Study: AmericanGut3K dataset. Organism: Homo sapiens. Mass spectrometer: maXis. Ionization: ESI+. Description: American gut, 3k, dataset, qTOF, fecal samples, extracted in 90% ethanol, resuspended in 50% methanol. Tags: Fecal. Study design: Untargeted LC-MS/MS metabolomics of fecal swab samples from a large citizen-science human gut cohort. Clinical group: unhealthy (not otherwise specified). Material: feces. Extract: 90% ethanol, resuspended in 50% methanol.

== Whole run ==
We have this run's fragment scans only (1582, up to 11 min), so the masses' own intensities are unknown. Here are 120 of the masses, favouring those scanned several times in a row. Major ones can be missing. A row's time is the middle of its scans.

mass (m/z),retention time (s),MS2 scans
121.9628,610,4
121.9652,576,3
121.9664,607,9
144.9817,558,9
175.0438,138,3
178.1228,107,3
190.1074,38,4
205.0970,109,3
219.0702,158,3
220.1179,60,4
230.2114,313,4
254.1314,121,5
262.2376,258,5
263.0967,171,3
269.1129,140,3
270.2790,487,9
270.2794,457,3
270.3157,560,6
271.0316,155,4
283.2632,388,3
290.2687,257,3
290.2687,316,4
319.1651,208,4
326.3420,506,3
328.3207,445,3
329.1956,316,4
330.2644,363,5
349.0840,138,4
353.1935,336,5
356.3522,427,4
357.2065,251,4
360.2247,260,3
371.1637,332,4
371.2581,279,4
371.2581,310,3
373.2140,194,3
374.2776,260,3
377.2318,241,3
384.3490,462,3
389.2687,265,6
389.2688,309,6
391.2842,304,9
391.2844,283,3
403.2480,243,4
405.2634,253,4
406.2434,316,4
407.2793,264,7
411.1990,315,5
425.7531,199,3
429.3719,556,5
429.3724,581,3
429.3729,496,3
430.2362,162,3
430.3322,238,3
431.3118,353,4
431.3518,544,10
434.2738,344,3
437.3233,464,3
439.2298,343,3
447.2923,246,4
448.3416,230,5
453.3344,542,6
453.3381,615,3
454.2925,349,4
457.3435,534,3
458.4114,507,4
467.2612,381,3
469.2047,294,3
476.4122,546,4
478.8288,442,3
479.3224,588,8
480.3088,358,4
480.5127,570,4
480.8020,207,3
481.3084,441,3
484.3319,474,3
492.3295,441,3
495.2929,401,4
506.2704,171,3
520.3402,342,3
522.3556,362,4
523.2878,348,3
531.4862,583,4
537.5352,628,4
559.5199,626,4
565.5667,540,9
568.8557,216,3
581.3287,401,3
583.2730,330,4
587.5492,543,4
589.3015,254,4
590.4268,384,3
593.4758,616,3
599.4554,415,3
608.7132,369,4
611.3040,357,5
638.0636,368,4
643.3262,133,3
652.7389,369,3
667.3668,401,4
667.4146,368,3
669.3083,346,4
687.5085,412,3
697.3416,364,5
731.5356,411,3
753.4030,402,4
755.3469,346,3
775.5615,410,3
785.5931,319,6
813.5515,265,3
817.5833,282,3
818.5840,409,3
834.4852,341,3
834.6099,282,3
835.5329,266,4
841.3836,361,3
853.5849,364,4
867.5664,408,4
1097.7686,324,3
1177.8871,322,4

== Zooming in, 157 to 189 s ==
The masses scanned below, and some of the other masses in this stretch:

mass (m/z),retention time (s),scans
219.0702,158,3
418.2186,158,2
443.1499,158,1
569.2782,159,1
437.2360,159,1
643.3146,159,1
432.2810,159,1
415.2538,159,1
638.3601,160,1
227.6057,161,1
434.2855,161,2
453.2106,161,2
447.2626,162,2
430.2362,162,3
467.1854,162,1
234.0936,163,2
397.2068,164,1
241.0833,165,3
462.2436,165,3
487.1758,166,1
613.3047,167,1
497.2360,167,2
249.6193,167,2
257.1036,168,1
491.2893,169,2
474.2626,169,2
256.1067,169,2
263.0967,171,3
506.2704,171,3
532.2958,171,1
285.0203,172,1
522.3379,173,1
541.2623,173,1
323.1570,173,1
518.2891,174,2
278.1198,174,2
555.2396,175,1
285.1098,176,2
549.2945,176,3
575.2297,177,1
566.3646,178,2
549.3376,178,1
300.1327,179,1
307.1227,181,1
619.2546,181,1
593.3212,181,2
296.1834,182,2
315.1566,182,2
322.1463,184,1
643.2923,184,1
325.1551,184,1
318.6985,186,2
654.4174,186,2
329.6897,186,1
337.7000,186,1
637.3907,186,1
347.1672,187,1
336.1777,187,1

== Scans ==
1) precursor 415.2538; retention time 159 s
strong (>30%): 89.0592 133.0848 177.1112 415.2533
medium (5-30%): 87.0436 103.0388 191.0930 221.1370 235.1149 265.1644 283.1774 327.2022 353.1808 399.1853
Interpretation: [M+H]+ of C18H38O10, probably Nonaethylene glycol, OCCOCCOCCOCCOCCOCCOCCOCCOCCO. (p = 0.82). Class: Organooxygen compounds.
Fragment ions: m/z 87.0436 C4H7O2+; m/z 89.0592 C4H9O2+ (piece *CCOCCO); m/z 103.0388 C4H7O3+; m/z 133.0848 C6H13O3+ (piece *CCOCCOCCO); m/z 177.1112 C8H17O4+ (piece *CCOCCOCCOCCO); m/z 221.1370 C10H21O5+ (piece *CCOCCOCCOCCOCCO); m/z 265.1644 C12H25O6+ (piece *CCOCCOCCOCCOCCOCCO); m/z 327.2022 C14H31O8+ (piece *OCCOCCOCCOCCOCCOCCOCCO); m/z 353.1808 C15H29O9+; m/z 415.2533 precursor
Possible structures for C18H38O10 [M+H]+ (probability): Nonaethylene glycol, OCCOCCOCCOCCOCCOCCOCCOCCOCCO: 0.82; not listed: 0.18

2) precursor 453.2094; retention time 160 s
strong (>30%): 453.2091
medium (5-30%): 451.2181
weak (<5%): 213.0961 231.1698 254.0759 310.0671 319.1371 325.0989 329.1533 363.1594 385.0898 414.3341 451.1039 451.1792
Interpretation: Comes out with scan 1, and together they fit one molecule, C18H38O10, as [M+H]+ there and [M+K]+ here. From this scan alone: Best ion formula, uncertain: C24H31F2O6+. This scan alone may not settle the call.

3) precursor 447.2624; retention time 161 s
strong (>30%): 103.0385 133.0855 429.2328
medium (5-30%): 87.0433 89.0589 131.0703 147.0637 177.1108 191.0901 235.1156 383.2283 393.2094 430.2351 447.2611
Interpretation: Fragments with one fitting formula: 131.0703 C6H11O3+, 103.0385 C4H7O3+, 89.0589 C4H9O2+, 87.0433 C4H7O2+.

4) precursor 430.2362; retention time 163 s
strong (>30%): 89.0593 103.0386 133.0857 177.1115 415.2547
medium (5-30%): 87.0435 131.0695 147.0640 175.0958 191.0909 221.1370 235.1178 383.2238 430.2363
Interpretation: Fragments with one fitting formula: 133.0857 C6H13O3+, 103.0386 C4H7O3+, 89.0593 C4H9O2+, 87.0435 C4H7O2+.

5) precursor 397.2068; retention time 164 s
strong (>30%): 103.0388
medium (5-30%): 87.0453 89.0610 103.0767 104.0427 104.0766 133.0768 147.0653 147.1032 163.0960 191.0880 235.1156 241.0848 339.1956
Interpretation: Best ion formula, uncertain: C17H33O10+. (p = 0.78).
Fragment ions: m/z 103.0388 C4H7O3+; m/z 147.0653 C6H11O4+; m/z 163.0960 C7H15O4+
Possible structures for C17H32O10 [M+H]+ (probability): COC(=O)CCOCCOCCOCCOCCOCCOCCC(=O)O: 0.15; CCOC(=O)CCOCCOCCOCCOCCOCCOCC(=O)O: 0.04; not listed: 0.81

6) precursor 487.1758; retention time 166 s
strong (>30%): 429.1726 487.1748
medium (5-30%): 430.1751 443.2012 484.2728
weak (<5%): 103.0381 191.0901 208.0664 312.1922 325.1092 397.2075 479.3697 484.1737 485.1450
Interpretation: Fragments with one fitting formula: 103.0381 C4H7O3+.

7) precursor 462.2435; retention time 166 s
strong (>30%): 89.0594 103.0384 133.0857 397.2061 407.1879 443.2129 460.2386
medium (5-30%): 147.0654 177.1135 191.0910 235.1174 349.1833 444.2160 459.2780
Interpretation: Fragments with one fitting formula: 133.0857 C6H13O3+, 103.0384 C4H7O3+, 89.0594 C4H9O2+.

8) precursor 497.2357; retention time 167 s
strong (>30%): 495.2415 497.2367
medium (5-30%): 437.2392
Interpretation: Best ion formula, uncertain: C20H42KO11+. This ion alone may not settle the call. Much of the strong signal is not assigned to this ion.

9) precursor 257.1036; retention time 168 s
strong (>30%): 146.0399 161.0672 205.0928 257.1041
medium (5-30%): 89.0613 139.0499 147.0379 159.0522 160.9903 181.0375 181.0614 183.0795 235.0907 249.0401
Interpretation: Fragments with one fitting formula: 139.0499 C6H7N2O2+.

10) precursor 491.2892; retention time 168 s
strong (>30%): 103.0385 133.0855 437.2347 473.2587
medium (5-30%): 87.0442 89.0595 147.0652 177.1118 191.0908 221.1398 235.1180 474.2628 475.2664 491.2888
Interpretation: Best ion formula, uncertain: C28H44O5P+. The call may need more than this one scan.

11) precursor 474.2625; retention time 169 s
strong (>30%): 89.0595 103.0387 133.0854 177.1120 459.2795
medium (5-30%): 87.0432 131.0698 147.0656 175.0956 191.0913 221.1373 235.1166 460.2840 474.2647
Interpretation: Candidate ion formulas, none certain: C23H41NO7P+, score 0.35. Fragments with one fitting formula: 103.0387 C4H7O3+, 89.0595 C4H9O2+, 87.0432 C4H7O2+.

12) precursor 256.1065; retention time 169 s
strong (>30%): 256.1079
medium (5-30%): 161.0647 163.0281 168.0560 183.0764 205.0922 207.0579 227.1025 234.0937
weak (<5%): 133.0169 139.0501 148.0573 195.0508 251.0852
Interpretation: Fragments with one fitting formula: 139.0501 C6H7N2O2+.

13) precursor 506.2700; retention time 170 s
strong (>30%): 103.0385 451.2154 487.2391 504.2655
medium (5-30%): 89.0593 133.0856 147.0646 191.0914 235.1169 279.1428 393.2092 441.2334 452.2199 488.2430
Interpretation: Fragments with one fitting formula: 133.0856 C6H13O3+, 103.0385 C4H7O3+, 89.0593 C4H9O2+.

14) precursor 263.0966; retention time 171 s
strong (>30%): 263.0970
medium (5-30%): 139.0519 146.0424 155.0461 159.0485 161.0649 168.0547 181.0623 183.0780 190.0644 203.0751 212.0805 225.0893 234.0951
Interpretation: Mass differences fit C2H4O2 to 203.0751.

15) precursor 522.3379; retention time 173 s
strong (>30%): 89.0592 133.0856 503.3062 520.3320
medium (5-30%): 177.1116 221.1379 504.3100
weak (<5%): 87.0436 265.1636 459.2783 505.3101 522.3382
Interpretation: Fragments with one fitting formula: 133.0856 C6H13O3+, 89.0592 C4H9O2+.

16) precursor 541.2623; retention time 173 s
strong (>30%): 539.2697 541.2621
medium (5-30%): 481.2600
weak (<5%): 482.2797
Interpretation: Best ion formula, uncertain: C22H46KO12+. This scan alone may not settle the call.

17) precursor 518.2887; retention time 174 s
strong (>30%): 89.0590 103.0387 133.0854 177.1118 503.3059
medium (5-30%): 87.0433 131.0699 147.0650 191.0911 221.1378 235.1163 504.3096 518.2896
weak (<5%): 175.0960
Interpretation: Fragments with one fitting formula: 103.0387 C4H7O3+, 89.0590 C4H9O2+, 87.0433 C4H7O2+.

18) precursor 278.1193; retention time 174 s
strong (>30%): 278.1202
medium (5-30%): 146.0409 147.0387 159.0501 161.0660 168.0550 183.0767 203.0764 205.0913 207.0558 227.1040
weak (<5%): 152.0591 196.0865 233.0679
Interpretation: No annotation.

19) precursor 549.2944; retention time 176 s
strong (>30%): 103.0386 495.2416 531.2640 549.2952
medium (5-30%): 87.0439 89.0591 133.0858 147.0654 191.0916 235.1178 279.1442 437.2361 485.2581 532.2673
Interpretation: Fragments with one fitting formula: 133.0858 C6H13O3+, 103.0386 C4H7O3+, 89.0591 C4H9O2+, 87.0439 C4H7O2+.

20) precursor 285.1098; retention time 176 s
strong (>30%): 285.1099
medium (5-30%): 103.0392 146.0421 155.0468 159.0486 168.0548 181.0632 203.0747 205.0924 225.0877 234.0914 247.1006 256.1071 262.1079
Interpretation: Best ion formula, uncertain: C15H18NaO4+. This scan alone may not settle the call.

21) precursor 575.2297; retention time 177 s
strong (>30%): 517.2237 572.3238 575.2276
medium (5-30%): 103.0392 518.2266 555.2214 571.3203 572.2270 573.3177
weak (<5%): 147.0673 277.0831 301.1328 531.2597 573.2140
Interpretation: Mass differences fit HF to 555.2214. Fragments with one fitting formula: 103.0392 C4H7O3+.

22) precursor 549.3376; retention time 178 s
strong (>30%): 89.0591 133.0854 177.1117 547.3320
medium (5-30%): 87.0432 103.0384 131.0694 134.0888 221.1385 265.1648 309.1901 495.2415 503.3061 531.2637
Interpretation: Fragments with one fitting formula: 103.0384 C4H7O3+, 89.0591 C4H9O2+, 87.0432 C4H7O2+.

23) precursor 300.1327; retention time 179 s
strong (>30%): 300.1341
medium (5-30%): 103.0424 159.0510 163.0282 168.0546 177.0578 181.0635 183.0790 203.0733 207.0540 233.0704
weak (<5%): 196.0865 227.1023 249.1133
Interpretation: Best ion formula, uncertain: C16H18N3O3+. This scan alone may not settle the call. (p = 0.81).
Fragment ions: m/z 103.0424 C7H5N+•; m/z 168.0546 C10H6N3+ loss of C6H12O3; m/z 177.0578 C13H7N+•; m/z 181.0635 C13H9O+ loss of C3H9N3O2; m/z 183.0790 C11H9N3+•; m/z 196.0865 C12H10N3+ loss of C4H8O3; m/z 203.0733 C15H9N+•; m/z 207.0540 C13H7N2O+; m/z 233.0704 C15H9N2O+; m/z 300.1341 precursor

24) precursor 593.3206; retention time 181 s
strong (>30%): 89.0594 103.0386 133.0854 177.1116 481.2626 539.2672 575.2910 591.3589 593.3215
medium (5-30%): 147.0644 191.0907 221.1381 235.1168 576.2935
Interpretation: Fragments with one fitting formula: 103.0386 C4H7O3+, 89.0594 C4H9O2+.

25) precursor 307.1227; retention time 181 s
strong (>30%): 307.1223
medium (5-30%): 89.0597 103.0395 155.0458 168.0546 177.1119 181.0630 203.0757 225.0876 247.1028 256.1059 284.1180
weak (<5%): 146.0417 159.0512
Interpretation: Fragments with one fitting formula: 103.0395 C4H7O3+, 89.0597 C4H9O2+.

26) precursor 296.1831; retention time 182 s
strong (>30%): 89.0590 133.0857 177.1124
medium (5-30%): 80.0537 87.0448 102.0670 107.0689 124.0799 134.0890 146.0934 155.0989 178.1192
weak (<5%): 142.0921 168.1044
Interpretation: Fragments with one fitting formula: 133.0857 C6H13O3+, 89.0590 C4H9O2+.

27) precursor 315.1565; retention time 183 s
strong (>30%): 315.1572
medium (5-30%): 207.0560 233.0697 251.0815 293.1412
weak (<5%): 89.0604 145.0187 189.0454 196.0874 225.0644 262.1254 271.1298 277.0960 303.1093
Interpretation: No annotation.

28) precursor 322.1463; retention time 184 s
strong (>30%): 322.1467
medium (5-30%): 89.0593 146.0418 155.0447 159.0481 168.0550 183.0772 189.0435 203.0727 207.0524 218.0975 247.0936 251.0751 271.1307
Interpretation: Fragments with one fitting formula: 155.0447 C6H7N2O3+, 89.0593 C4H9O2+.

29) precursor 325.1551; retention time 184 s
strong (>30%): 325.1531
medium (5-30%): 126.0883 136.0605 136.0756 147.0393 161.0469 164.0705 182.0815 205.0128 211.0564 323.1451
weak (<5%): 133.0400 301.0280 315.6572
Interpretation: Best ion formula, uncertain: C19H21N2O3+.

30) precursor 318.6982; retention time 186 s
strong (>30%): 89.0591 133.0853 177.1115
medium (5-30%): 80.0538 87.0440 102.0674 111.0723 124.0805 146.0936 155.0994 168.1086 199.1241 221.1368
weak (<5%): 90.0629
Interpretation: Fragments with one fitting formula: 89.0591 C4H9O2+, 87.0440 C4H7O2+.

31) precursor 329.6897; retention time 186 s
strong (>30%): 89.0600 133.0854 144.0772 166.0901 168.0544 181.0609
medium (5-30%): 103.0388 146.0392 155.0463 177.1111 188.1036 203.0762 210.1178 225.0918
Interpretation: Fragments with one fitting formula: 103.0388 C4H7O3+, 89.0600 C4H9O2+.

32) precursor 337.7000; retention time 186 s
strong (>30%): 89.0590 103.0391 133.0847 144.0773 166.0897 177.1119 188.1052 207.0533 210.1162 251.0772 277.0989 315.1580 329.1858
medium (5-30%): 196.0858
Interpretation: Fragments with one fitting formula: 103.0391 C4H7O3+, 89.0590 C4H9O2+.

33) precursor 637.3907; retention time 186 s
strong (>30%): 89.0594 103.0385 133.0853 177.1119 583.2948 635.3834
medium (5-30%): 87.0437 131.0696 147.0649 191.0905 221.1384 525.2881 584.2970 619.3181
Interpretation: Fragments with one fitting formula: 103.0385 C4H7O3+, 89.0594 C4H9O2+, 87.0437 C4H7O2+.

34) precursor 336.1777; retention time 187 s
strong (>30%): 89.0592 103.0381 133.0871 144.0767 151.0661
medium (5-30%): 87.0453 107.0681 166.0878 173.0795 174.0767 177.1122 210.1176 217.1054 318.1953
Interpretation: Fragments with one fitting formula: 103.0381 C4H7O3+, 89.0592 C4H9O2+.

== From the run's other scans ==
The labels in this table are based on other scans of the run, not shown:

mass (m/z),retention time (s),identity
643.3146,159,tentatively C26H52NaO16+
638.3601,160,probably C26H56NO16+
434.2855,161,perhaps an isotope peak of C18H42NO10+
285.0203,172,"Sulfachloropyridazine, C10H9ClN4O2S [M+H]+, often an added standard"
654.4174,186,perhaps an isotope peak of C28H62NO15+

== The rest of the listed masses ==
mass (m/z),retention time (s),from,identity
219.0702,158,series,"likely an ethoxylated polymer, one of a series with steps of C2H4O"
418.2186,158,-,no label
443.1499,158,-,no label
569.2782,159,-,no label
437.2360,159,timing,"probably [M+Na]+ of the molecule that gives 415.2538 (likely Nonaethylene glycol), usually a lab contaminant"
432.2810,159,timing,"probably [M+NH4]+ of the molecule that gives 415.2538 (likely Nonaethylene glycol), usually a lab contaminant"
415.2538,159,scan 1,"likely Nonaethylene glycol, C18H38O10 [M+H]+, usually a lab contaminant"
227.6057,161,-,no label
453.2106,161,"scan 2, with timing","tentatively C24H31F2O6+, though it may just be [M+K]+ of the molecule that gives 415.2538 (likely Nonaethylene glycol), usually a lab contaminant"
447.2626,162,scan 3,no label
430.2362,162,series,"likely an ethoxylated polymer, one of a series with steps of C2H4O"
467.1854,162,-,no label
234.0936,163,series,"likely an ethoxylated polymer, one of a series with steps of C2H4O"
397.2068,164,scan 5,tentatively C17H33O10+
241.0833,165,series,"likely an ethoxylated polymer, one of a series with steps of C2H4O"
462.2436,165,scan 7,no label
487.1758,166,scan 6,no label
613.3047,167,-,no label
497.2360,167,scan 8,tentatively C20H42KO11+ (the spectrum may be mixed)
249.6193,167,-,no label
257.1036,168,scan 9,no label
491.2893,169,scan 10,tentatively C28H44O5P+
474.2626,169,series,"likely an ethoxylated polymer, one of a series with steps of C2H4O"
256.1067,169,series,"likely an ethoxylated polymer, one of a series with steps of C2H4O"
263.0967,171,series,"likely an ethoxylated polymer, one of a series with steps of C2H4O"
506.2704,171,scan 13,no label
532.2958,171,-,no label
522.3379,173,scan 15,no label
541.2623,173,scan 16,tentatively C22H46KO12+
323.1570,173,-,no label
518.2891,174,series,"likely an ethoxylated polymer, one of a series with steps of C2H4O"
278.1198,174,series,"likely an ethoxylated polymer, one of a series with steps of C2H4O"
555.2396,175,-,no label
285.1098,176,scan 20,"tentatively C15H18NaO4+, in a PEG-type series, so probably a contaminant"
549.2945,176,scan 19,no label
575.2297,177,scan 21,no label
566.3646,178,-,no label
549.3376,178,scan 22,no label
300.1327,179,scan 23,tentatively C16H18N3O3+
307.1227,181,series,"likely an ethoxylated polymer, one of a series with steps of C2H4O"
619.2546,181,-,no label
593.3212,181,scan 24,no label
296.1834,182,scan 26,no label
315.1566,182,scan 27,no label
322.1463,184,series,"likely an ethoxylated polymer, one of a series with steps of C2H4O"
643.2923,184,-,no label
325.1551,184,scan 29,tentatively C19H21N2O3+
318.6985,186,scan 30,no label
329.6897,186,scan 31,no label
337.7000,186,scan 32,no label
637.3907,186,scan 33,no label
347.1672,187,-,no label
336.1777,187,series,"likely an ethoxylated polymer, one of a series with steps of C2H4O"

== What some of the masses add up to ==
- At 159 s, 3 masses probably come from one molecule, likely Nonaethylene glycol (C18H38O10), usually a lab contaminant: 415.2538 [M+H]+, 437.2360 [M+Na]+ and 432.2810 [M+NH4]+.